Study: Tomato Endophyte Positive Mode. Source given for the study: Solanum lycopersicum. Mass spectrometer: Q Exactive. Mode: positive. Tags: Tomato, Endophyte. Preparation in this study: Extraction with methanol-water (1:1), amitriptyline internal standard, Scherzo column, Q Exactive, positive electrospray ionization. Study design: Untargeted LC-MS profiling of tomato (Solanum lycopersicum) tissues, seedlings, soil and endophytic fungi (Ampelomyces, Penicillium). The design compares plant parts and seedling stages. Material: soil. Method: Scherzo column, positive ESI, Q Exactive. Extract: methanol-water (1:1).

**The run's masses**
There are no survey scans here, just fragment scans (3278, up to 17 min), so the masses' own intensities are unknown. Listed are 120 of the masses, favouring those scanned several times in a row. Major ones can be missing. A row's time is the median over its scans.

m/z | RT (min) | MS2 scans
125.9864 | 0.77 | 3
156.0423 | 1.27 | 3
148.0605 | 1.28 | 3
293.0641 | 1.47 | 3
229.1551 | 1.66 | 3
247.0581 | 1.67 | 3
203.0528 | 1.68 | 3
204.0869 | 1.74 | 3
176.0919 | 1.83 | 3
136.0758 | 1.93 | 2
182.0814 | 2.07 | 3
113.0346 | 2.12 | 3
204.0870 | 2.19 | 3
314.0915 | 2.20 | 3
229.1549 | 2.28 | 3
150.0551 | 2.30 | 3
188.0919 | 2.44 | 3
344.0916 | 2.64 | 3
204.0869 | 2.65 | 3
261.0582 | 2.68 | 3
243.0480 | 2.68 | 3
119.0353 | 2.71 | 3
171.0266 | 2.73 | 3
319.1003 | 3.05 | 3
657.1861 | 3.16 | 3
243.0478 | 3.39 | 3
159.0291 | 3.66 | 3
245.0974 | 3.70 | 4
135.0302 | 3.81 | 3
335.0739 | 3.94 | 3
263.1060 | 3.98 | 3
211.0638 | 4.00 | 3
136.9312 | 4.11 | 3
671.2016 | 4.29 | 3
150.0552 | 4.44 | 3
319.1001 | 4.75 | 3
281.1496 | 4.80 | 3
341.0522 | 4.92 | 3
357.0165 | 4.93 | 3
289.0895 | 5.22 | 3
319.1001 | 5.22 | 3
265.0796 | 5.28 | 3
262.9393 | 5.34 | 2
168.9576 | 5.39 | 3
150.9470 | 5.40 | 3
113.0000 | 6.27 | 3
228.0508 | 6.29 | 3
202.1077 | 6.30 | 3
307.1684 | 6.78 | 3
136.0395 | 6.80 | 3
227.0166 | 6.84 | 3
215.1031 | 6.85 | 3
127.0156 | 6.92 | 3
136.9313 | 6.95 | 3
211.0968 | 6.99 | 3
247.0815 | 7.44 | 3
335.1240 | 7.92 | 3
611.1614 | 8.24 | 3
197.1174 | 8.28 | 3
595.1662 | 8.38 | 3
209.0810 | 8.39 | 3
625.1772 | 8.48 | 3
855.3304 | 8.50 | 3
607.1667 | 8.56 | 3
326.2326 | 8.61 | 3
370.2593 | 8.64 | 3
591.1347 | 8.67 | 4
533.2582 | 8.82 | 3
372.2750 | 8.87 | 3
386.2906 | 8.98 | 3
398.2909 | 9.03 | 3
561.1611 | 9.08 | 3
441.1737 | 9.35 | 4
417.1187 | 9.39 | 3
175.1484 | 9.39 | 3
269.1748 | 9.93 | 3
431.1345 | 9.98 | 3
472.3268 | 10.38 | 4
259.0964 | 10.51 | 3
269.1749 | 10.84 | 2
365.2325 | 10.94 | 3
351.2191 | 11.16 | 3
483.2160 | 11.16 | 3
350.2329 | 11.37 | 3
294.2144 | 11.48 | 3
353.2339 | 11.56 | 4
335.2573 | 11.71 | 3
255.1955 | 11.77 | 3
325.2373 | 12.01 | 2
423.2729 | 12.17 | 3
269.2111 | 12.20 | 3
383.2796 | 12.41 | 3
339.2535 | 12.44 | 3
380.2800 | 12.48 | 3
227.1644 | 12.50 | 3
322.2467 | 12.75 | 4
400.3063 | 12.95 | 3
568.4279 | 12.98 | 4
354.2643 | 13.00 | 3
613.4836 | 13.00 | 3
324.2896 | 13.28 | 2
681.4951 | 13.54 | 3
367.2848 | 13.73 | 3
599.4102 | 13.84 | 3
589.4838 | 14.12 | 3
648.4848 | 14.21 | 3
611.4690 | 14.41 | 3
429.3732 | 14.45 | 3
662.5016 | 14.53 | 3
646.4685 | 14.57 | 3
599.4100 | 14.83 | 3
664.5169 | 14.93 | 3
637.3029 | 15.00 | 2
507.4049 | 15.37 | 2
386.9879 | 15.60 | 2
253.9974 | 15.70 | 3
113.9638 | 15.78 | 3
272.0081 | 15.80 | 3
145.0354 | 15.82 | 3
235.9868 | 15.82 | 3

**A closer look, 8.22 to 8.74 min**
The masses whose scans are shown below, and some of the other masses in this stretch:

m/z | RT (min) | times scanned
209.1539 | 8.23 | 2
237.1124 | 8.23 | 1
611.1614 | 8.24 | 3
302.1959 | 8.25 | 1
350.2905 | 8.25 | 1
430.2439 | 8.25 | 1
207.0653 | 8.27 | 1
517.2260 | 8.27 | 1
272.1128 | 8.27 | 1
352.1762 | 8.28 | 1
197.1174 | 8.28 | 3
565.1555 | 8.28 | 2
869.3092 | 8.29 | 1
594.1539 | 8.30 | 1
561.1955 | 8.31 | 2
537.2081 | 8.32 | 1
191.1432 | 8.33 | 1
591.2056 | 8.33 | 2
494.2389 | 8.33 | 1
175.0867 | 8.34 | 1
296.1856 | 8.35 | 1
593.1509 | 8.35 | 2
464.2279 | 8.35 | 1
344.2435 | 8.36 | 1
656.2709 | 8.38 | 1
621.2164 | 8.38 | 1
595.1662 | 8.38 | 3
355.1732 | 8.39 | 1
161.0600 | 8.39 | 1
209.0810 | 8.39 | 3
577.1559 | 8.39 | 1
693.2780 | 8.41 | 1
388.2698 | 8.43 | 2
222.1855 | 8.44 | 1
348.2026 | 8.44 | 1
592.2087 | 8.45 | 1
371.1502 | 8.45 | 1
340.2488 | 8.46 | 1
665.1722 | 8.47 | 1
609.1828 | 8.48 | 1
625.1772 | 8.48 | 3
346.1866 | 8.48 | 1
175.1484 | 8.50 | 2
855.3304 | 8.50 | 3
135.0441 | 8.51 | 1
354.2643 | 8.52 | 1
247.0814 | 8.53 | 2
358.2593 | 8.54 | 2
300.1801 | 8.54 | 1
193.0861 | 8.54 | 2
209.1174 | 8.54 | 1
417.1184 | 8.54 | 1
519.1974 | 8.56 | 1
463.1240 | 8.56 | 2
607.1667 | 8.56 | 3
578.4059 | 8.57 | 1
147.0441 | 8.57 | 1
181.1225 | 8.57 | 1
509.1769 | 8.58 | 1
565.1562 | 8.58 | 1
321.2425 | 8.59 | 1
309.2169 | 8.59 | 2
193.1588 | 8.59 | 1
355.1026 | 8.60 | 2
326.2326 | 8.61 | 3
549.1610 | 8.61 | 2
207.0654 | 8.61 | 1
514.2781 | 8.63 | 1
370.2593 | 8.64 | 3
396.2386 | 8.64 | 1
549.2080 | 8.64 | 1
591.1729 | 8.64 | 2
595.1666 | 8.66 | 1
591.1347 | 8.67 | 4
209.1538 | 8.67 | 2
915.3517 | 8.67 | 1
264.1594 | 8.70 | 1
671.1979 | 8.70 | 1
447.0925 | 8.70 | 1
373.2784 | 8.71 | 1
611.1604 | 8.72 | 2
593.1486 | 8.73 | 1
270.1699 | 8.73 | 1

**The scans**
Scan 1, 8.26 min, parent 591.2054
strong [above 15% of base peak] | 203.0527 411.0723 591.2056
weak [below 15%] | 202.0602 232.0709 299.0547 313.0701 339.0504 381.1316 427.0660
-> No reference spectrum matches. No formula scored well.

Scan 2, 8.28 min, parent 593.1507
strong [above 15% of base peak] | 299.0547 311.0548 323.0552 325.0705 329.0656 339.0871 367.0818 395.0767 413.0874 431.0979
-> Ion formula C27H29O15+; adduct and structure open. Confidence 1.00. Class: Flavonoids.
Annotated peaks:
- 431.0979: C21H19O10+
- 413.0874: C21H17O9+
- 395.0767: C21H15O8+
- 367.0818: C20H15O7+
- 339.0871: C19H15O6+
- 329.0656: C17H13O7+
- 325.0705: C18H13O6+
- 323.0552: C18H11O6+
- 311.0548: C17H11O6+
- 299.0547: C16H11O6+

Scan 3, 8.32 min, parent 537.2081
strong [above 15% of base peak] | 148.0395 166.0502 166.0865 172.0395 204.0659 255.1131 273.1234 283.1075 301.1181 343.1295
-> Tentative composition C25H33N2O11+. Confidence 0.70.
Annotated peaks:
- 343.1295: C18H19N2O5+
- 301.1181: C16H17N2O4+
- 283.1075: C16H15N2O3+
- 273.1234: C15H17N2O3+
- 255.1131: C15H15N2O2+
- 204.0659: C11H10NO3+
- 172.0395: C10H6NO2+
- 166.0865: C9H12NO2+
- 166.0502: C8H8NO3+
- 148.0395: C8H6NO2+

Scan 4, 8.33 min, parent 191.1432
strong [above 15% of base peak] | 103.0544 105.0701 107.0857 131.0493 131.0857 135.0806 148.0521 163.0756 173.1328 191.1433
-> Ion formula C13H19O+; adduct and structure open. Confidence 1.00.
Annotated peaks:
- 191.1433: precursor
- 173.1328: C13H17+ (loss of H2O)
- 135.0806: C9H11O+ (loss of C4H8)
- 131.0857: C10H11+ (loss of C3H8O)
- 107.0857: C8H11+ (loss of C5H8O)
- 105.0701: C8H9+ (loss of C5H10O)
- 103.0544: C8H7+ (loss of C5H12O)

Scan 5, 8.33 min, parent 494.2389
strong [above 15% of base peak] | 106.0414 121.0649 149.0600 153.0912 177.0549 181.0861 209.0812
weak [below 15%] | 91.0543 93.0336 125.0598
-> Ion C25H36NO9+, likely [M+NH4]+ of C25H32O9; structure open. Confidence 0.98.
Structure candidates for C25H32O9 [M+NH4]+, most likely first:
- COc1cc(C(OC(C)=O)C(C)Oc2c(OC)cc(C=CCO)cc2OC)cc(OC)c1OC 0.12
- other 0.88
Annotated peaks:
- 209.0812: C11H13O4+
- 181.0861: C10H13O3+
- 177.0549: C10H9O3+
- 153.0912: C9H13O2+
- 149.0600: C9H9O2+
- 125.0598: C7H9O2+
- 121.0649: C8H9O+
- 106.0414: C7H6O+•
- 93.0336: C6H5O+
- 91.0543: C7H7+

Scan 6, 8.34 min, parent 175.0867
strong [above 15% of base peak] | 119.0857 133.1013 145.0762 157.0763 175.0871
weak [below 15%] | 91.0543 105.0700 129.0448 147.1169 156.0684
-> Ion C10H11N2O+, likely [M+H]+ of C10H10N2O; structure open. Confidence 0.98.
Annotated peaks:
- 175.0871: precursor
- 157.0763: C10H9N2+ (loss of H2O)
- 145.0762: C9H9N2+ (loss of CH2O)
- 129.0448: C8H5N2+ (loss of C2H6O)
- 119.0857: C9H11+ (loss of CN2O)
- 105.0700: C8H9+ (loss of C2H2N2O)
- 91.0543: C7H7+ (loss of C3H4N2O)

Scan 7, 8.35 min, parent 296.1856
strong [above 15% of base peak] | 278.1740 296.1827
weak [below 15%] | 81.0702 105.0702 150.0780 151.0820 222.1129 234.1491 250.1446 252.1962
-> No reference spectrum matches. No formula scored well. Neutral losses: CO2 to 252.1962, C2H6O to 250.1446. Small ions: 105.0702 C8H9+, 81.0702 C6H9+.

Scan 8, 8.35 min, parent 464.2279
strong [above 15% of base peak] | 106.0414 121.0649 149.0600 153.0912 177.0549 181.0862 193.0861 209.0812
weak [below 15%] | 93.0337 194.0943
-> [M+NH4]+ of C24H30O8; a weak lead is COc1ccc(C(OC(C)=O)C(C)Oc2c(OC)cc(C=CCO)cc2OC)cc1OC or something close to it. Confidence 0.50. Class: Benzene and substituted derivatives.
Structure candidates for C24H30O8 [M+NH4]+, most likely first:
- COc1ccc(C(OC(C)=O)C(C)Oc2c(OC)cc(C=CCO)cc2OC)cc1OC 0.14
- other 0.86
Annotated peaks:
- 209.0812: C11H13O4+
- 194.0943: C11H14O3+•
- 193.0861: C11H13O3+
- 181.0862: C10H13O3+
- 177.0549: C10H9O3+
- 153.0912: C9H13O2+
- 149.0600: C9H9O2+
- 121.0649: C8H9O+
- 106.0414: C7H6O+•
- 93.0337: C6H5O+

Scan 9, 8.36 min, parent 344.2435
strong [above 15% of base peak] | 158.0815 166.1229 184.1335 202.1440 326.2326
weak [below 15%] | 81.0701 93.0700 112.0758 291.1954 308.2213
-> Ion C18H34NO5+, likely [M+H]+ of C18H33NO5; structure open. Confidence 0.86.
Annotated peaks:
- 326.2326: C18H32NO4+ (loss of H2O)
- 308.2213: C18H30NO3+ (loss of 2 H2O)
- 291.1954: C18H27O3+ (loss of 2 H2O + NH3)
- 202.1440: C10H20NO3+
- 184.1335: C10H18NO2+
- 166.1229: C10H16NO+
- 158.0815: C7H12NO3+
- 112.0758: C6H10NO+
- 93.0700: C7H9+
- 81.0701: C6H9+

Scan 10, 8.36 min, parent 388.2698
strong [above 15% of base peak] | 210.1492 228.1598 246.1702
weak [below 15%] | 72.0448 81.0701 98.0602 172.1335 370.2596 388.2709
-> Ion C20H38NO6+, likely [M+H]+ of C20H37NO6; structure open. Confidence 0.96.
Annotated peaks:
- 388.2709: precursor
- 370.2596: C20H36NO5+ (loss of H2O)
- 246.1702: C12H24NO4+
- 228.1598: C12H22NO3+
- 210.1492: C12H20NO2+

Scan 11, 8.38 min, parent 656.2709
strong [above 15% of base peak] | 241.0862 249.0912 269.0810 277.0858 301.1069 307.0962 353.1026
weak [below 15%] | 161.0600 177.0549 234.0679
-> Ion C34H42NO12+, likely [M+NH4]+ of C34H38O12; structure open. Confidence 0.86.
Annotated peaks:
- 353.1026: C20H17O6+
- 307.0962: C19H15O4+
- 301.1069: C17H17O5+
- 277.0858: C18H13O3+
- 269.0810: C16H13O4+
- 249.0912: C17H13O2+
- 241.0862: C15H13O3+
- 234.0679: C16H10O2+•
- 177.0549: C10H9O3+
- 161.0600: C10H9O2+

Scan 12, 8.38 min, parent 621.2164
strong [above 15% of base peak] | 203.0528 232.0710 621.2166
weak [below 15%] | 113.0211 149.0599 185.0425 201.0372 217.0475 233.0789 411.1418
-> Ion C28H38NaO14+, likely [M+Na]+ of C28H38O14; structure open. Confidence 0.98.
Structure candidates for C28H38O14 [M+Na]+, most likely first:
- COc1cc(C(OC2OC(CO)C(O)C(O)C2O)C(CO)Oc2c(OC)cc(C=CCO)cc2OC)cc(OC)c1O 0.49
- COc1cc(C(O)C(COC2OC(CO)C(O)C(O)C2O)Oc2c(OC)cc(CC=CO)cc2OC)cc(OC)c1O 0.10
- COc1cc(C(O)C(COC2C(O)OC(CO)C(O)C2O)Oc2c(OC)cc(C=CCO)cc2OC)cc(OC)c1O 0.04
- other 0.37
Annotated peaks:
- 621.2166: precursor
- 411.1418: C21H24NaO7+
- 233.0789: C11H14NaO4+
- 232.0710: C11H13NaO4+•
- 217.0475: C10H10NaO4+
- 203.0528: C6H12NaO6+
- 201.0372: C6H10NaO6+
- 185.0425: C6H10NaO5+
- 149.0599: C9H9O2+
- 113.0211: C3H6NaO3+

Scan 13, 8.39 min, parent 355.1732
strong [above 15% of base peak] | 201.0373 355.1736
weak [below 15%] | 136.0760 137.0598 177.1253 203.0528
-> Ion C16H28NaO7+, likely [M+Na]+ of C16H28O7; structure open. Confidence 0.95.
Annotated peaks:
- 355.1736: precursor
- 203.0528: C6H12NaO6+
- 201.0373: C6H10NaO6+
- 137.0598: C8H9O2+

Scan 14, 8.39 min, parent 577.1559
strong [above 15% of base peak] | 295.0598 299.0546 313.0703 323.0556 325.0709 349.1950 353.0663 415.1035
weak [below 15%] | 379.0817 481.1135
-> Ion formula C27H29O14+; adduct and structure open. Confidence 1.00. Class: Flavonoids.
Annotated peaks:
- 481.1135: C25H21O10+
- 415.1035: C21H19O9+
- 379.0817: C21H15O7+
- 353.0663: C19H13O7+
- 325.0709: C18H13O6+
- 323.0556: C18H11O6+
- 313.0703: C17H13O6+
- 299.0546: C16H11O6+
- 295.0598: C17H11O5+

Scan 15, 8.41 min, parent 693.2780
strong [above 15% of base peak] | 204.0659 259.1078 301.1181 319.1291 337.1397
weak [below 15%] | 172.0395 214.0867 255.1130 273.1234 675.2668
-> Ion C35H41N4O11+, likely [M+H]+ of C35H40N4O11; structure open. Confidence 0.71.
Annotated peaks:
- 337.1397: C16H21N2O6+
- 319.1291: C16H19N2O5+
- 301.1181: C16H17N2O4+
- 273.1234: C15H17N2O3+
- 259.1078: C14H15N2O3+
- 255.1130: C15H15N2O2+
- 214.0867: C13H12NO2+
- 204.0659: C11H10NO3+
- 172.0395: C10H6NO2+

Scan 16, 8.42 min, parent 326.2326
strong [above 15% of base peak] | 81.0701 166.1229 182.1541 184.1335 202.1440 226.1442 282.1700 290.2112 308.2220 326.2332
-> Ion formula C18H32NO4+; adduct and structure open. Confidence 1.00.
Annotated peaks:
- 326.2332: precursor
- 308.2220: C18H30NO3+ (loss of H2O)
- 290.2112: C18H28NO2+ (loss of 2 H2O)
- 282.1700: C15H24NO4+ (loss of C3H8)
- 226.1442: C12H20NO3+
- 202.1440: C10H20NO3+
- 184.1335: C10H18NO2+
- 182.1541: C11H20NO+
- 166.1229: C10H16NO+
- 81.0701: C6H9+

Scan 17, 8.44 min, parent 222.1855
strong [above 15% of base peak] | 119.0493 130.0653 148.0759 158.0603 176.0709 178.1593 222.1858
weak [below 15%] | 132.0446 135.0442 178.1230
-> Tentative composition C14H24NO+. Much of the strong signal is not assigned to this ion.

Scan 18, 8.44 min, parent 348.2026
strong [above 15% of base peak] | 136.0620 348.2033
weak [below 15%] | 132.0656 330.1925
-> Ion C17H26N5O3+, likely [M+H]+ of C17H25N5O3; structure open. Confidence 0.82.
Annotated peaks:
- 348.2033: precursor
- 330.1925: C17H24N5O2+ (loss of H2O)
- 136.0620: C5H6N5+

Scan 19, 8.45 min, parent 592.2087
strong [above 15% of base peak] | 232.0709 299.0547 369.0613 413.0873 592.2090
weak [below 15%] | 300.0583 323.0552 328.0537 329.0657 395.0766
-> Ion C27H36NaO13+, likely [M+Na]+ of C27H36O13; structure open. The selected precursor is its M+1 isotope peak. Confidence 0.75.

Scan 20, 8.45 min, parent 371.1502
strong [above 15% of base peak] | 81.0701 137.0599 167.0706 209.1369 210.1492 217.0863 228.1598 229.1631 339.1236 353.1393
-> Tentative composition C21H23O6+. A better scan would help confirm this. Confidence 0.78.
Structure candidates for C21H24O7 [M+H-H2O]+, most likely first:
- Simulanol, COc1cc(C2Oc3c(OC)cc(C=CCO)cc3C2CO)cc(OC)c1O 0.14
- other 0.86
Annotated peaks:
- 353.1393: C21H21O5+ (loss of H2O)
- 339.1236: C20H19O5+ (loss of CH4O)
- 217.0863: C13H13O3+
- 167.0706: C9H11O3+
- 137.0599: C8H9O2+
- 81.0701: C6H9+

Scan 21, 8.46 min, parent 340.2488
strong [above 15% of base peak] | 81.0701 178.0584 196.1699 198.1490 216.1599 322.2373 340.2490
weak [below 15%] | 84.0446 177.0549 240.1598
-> Ion formula C19H34NO4+; adduct and structure open. Confidence 1.00.
Annotated peaks:
- 340.2490: precursor
- 322.2373: C19H32NO3+ (loss of H2O)
- 240.1598: C13H22NO3+
- 216.1599: C11H22NO3+
- 198.1490: C11H20NO2+
- 196.1699: C12H22NO+
- 177.0549: C10H9O3+
- 84.0446: C4H6NO+
- 81.0701: C6H9+

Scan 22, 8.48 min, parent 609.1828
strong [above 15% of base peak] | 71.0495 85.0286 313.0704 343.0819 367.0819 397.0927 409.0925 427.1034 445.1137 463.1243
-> [M+H]+ of C28H32O15; a weak lead is COc1cc(-c2cc(=O)c3c(O)c(C4OC(CO)C(O)C(O)C4OC4OC(C)C(O)C(O)C4O)c(O)cc3o2)ccc1O or something close to it. Confidence 0.53. Class: Flavonoids.
Structure candidates for C28H32O15 [M+H]+, most likely first:
- COc1cc(-c2cc(=O)c3c(O)c(C4OC(CO)C(O)C(O)C4OC4OC(C)C(O)C(O)C4O)c(O)cc3o2)ccc1O 0.08
- COc1ccc(-c2cc(=O)c3c(O)c(C4OC(CO)C(O)C(O)C4OC4OC(C)C(O)C(O)C4O)c(O)cc3o2)cc1O (in silico) 0.05
- COc1cc2oc(-c3ccc(O)c(O)c3)cc(=O)c2c(O)c1C1OC(CO)C(O)C(O)C1OC1OC(C)C(O)C(O)C1O 0.03
- other 0.84
Annotated peaks:
- 463.1243: C22H23O11+
- 445.1137: C22H21O10+
- 427.1034: C22H19O9+
- 397.0927: C21H17O8+
- 367.0819: C20H15O7+
- 343.0819: C18H15O7+
- 313.0704: C17H13O6+
- 85.0286: C4H5O2+
- 71.0495: C4H7O+

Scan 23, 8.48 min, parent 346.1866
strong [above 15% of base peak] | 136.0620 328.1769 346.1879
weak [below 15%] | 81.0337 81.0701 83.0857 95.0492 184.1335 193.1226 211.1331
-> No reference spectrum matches. No formula scored well. Neutral losses: H2O to 328.1769. Small ions: 136.0620 C5H6N5+, 81.0337 C5H5O+.

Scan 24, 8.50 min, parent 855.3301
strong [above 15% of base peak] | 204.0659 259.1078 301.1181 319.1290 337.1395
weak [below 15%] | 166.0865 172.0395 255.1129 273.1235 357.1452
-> Tentative composition C41H51N4O16+. Confidence 0.77.
Annotated peaks:
- 357.1452: C19H21N2O5+
- 337.1395: C16H21N2O6+
- 319.1290: C16H19N2O5+
- 301.1181: C16H17N2O4+
- 273.1235: C15H17N2O3+
- 259.1078: C14H15N2O3+
- 255.1129: C15H15N2O2+
- 204.0659: C11H10NO3+
- 172.0395: C10H6NO2+
- 166.0865: C9H12NO2+

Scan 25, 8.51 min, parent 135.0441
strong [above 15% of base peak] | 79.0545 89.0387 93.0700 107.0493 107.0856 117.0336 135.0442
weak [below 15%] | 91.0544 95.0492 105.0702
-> Ion C8H7O2+, likely [M+H]+ of C8H6O2; structure open. Confidence 0.82.
Structure candidates for C8H6O2 [M+H]+, most likely first:
- Phthalide, O=C1OCc2ccccc21 0.05
- cycloocta-2,5,7-triene-1,4-dione, O=c1ccccc(=O)cc1 0.05
- 4H-1-benzofuran-2-one, O=C1C=C2CC=CC=C2O1 0.04
- Phthalaldehyde, O=Cc1ccccc1C=O 0.03
- other 0.83
Annotated peaks:
- 135.0442: precursor
- 117.0336: C8H5O+ (loss of H2O)
- 107.0493: C7H7O+ (loss of CO)
- 91.0544: C7H7+ (loss of CO2)
- 89.0387: C7H5+ (loss of CH2O2)
- 79.0545: C6H7+ (loss of C2O2)

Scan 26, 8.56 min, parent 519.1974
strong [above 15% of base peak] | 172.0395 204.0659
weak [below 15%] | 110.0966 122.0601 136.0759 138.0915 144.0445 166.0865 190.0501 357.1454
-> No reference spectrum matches. Ranked ion formulas (unconfirmed): C25H31N2O10+ 0.41. Neutral losses: C6H10O5 to 357.1454. Small ions: 136.0759 C8H10NO+.

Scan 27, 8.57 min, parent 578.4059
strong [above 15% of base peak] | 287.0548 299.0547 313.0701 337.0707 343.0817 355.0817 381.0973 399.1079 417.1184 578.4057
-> Tentative composition C33H56NO7+. Much of the strong signal is not assigned to this ion.

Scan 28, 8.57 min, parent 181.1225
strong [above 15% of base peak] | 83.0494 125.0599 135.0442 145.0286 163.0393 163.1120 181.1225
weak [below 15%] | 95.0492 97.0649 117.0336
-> Ion formula C11H17O2+; adduct and structure open.

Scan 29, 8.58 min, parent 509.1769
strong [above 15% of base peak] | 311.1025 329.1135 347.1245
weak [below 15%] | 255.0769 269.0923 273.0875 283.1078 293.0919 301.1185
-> Ion C23H29N2O11+, likely [M+H]+ of C23H28N2O11; structure open. Confidence 0.76.
Annotated peaks:
- 347.1245: C17H19N2O6+
- 329.1135: C17H17N2O5+
- 311.1025: C17H15N2O4+
- 283.1078: C16H15N2O3+
- 255.0769: C14H11N2O3+

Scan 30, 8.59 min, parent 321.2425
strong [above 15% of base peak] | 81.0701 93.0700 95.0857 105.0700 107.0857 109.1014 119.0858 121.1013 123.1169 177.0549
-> Ion formula C20H33O3+; adduct and structure open. Confidence 1.00.
Annotated peaks:
- 123.1169: C9H15+
- 121.1013: C9H13+
- 119.0858: C9H11+
- 109.1014: C8H13+
- 107.0857: C8H11+
- 105.0700: C8H9+
- 95.0857: C7H11+
- 93.0700: C7H9+
- 81.0701: C6H9+

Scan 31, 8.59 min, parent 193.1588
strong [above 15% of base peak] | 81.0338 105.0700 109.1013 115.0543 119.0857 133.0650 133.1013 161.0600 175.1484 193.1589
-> Ion formula C13H21O+; adduct and structure open. Confidence 1.00.
Annotated peaks:
- 193.1589: precursor
- 175.1484: C13H19+ (loss of H2O)
- 133.1013: C10H13+ (loss of C3H8O)
- 119.0857: C9H11+ (loss of C4H10O)
- 109.1013: C8H13+ (loss of C5H8O)
- 105.0700: C8H9+ (loss of C5H12O)
- 81.0338: C5H5O+

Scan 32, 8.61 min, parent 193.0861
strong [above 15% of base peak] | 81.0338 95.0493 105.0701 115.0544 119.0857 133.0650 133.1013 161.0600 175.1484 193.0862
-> Ion formula C11H13O3+; adduct and structure open. Confidence 1.00.
Annotated peaks:
- 193.0862: precursor
- 161.0600: C10H9O2+ (loss of CH4O)
- 133.0650: C9H9O+ (loss of C2H4O2)
- 119.0857: C9H11+ (loss of C2H2O3)
- 115.0544: C9H7+ (loss of C2H6O3)
- 105.0701: C8H9+ (loss of C3H4O3)
- 95.0493: C6H7O+ (loss of C5H6O2)
- 81.0338: C5H5O+

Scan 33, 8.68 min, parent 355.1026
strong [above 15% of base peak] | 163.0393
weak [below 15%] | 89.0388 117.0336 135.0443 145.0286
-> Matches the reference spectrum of Chlorogenic Acid. Formula C16H18O9, ion [M+H]+, structure O=C(C=Cc1ccc(O)c(O)c1)OC1CC(O)(C(=O)O)CC(O)C1O. The spectrum does not separate it from Cryptochlorogenic acid (O=C(C=Cc1ccc(O)c(O)c1)OC1C(O)CC(O)(C(=O)O)CC1O). Compound class: Organooxygen compounds.
Annotated peaks:
- 163.0393: C9H7O3+
- 145.0286: C9H5O2+
- 135.0443: C8H7O2+
- 117.0336: C8H5O+
- 89.0388: C7H5+

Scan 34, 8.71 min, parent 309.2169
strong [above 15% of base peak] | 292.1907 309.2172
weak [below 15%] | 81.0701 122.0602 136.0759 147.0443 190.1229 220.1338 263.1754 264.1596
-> Level 4: C17H28N2O3 | [M+H]+.
Annotated peaks:
- 309.2172: precursor
- 292.1907: C17H26NO3+ (loss of NH3)
- 264.1596: C15H22NO3+ (loss of C2H7N)
- 263.1754: C15H23N2O2+ (loss of C2H6O)
- 220.1338: C13H18NO2+ (loss of C4H11NO)
- 190.1229: C12H16NO+
- 147.0443: C9H7O2+
- 136.0759: C8H10NO+
- 122.0602: C7H8NO+
- 81.0701: C6H9+

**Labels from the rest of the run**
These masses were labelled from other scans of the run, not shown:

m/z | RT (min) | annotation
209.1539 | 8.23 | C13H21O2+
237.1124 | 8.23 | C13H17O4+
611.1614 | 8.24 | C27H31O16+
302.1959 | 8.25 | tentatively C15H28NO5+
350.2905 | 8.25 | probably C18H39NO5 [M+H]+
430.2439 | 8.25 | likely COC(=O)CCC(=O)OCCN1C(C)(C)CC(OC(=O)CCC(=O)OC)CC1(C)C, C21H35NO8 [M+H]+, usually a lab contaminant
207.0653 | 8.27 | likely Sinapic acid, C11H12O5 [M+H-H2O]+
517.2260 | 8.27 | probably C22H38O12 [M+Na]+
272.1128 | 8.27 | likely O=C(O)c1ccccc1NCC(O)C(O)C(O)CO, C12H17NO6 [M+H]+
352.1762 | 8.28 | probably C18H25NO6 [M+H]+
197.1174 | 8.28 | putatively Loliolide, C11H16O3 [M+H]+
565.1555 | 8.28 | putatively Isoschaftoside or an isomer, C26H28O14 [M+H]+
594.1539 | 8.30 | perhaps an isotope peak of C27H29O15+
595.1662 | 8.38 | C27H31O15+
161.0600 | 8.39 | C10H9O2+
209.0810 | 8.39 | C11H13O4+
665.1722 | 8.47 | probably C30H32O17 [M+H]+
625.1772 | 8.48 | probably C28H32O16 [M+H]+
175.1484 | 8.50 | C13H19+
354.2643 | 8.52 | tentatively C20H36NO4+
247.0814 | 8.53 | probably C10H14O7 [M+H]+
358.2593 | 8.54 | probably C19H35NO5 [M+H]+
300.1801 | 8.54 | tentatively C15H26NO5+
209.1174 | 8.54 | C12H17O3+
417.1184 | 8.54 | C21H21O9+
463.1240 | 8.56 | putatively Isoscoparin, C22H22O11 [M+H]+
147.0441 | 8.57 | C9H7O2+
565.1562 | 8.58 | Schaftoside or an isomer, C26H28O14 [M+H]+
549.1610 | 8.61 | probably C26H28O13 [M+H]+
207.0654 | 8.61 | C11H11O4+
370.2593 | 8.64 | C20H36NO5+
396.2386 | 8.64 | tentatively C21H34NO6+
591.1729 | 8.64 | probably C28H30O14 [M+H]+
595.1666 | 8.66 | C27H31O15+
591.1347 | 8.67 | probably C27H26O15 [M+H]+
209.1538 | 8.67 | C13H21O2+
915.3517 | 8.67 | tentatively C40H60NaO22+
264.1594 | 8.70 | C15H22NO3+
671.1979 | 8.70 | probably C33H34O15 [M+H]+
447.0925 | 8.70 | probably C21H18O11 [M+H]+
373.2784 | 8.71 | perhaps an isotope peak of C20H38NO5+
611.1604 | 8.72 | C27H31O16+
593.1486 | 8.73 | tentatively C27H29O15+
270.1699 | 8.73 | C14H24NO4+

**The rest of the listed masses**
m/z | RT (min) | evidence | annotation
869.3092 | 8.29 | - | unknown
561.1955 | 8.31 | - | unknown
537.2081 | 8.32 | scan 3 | tentatively C25H33N2O11+
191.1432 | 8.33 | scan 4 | C13H19O+
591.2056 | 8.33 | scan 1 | unknown
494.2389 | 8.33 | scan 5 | probably C25H32O9 [M+NH4]+
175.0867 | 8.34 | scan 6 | probably C10H10N2O [M+H]+
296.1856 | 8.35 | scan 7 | unknown
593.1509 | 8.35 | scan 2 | C27H29O15+
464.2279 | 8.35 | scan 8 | tentatively COc1ccc(C(OC(C)=O)C(C)Oc2c(OC)cc(C=CCO)cc2OC)cc1OC or an isomer, C24H30O8 [M+NH4]+
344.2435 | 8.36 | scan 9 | probably C18H33NO5 [M+H]+
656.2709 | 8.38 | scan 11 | probably C34H38O12 [M+NH4]+
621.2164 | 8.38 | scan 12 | probably C28H38O14 [M+Na]+
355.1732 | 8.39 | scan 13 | probably C16H28O7 [M+Na]+
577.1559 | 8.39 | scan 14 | C27H29O14+
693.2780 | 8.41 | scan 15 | probably C35H40N4O11 [M+H]+
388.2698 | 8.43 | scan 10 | probably C20H37NO6 [M+H]+
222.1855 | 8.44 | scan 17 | tentatively C14H24NO+ (the spectrum may be mixed)
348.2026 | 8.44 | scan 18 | probably C17H25N5O3 [M+H]+
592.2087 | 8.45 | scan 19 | perhaps an isotope peak of C27H36NaO13+
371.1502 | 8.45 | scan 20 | tentatively C21H23O6+
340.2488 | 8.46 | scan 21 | C19H34NO4+
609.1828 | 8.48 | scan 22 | tentatively COc1cc(-c2cc(=O)c3c(O)c(C4OC(CO)C(O)C(O)C4OC4OC(C)C(O)C(O)C4O)c(O)cc3o2)ccc1O or an isomer, C28H32O15 [M+H]+
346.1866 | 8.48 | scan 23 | unknown
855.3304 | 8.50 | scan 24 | tentatively C41H51N4O16+
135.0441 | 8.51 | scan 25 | probably C8H6O2 [M+H]+
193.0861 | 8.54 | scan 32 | C11H13O3+
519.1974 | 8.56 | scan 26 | unknown
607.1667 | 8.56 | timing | probably [M+H-H2O]+ of the molecule that gives 625.1772 (C28H32O16)
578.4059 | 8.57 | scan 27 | tentatively C33H56NO7+ (the spectrum may be mixed)
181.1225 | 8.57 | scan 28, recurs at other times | probably C11H17O2+ (perhaps background, or a peak's tail)
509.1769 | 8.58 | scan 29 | probably C23H28N2O11 [M+H]+
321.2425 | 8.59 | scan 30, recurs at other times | C20H33O3+ (perhaps background, or a peak's tail)
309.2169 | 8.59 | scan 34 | probably C17H28N2O3 [M+H]+
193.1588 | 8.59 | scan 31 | C13H21O+
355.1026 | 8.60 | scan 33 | putatively Chlorogenic Acid or an isomer, C16H18O9 [M+H]+
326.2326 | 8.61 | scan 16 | C18H32NO4+
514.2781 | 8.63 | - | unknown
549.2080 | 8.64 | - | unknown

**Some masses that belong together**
- At 8.48 min, 2 masses probably come from one molecule, C28H32O16: 625.1772 [M+H]+ and 607.1667 [M+H-H2O]+.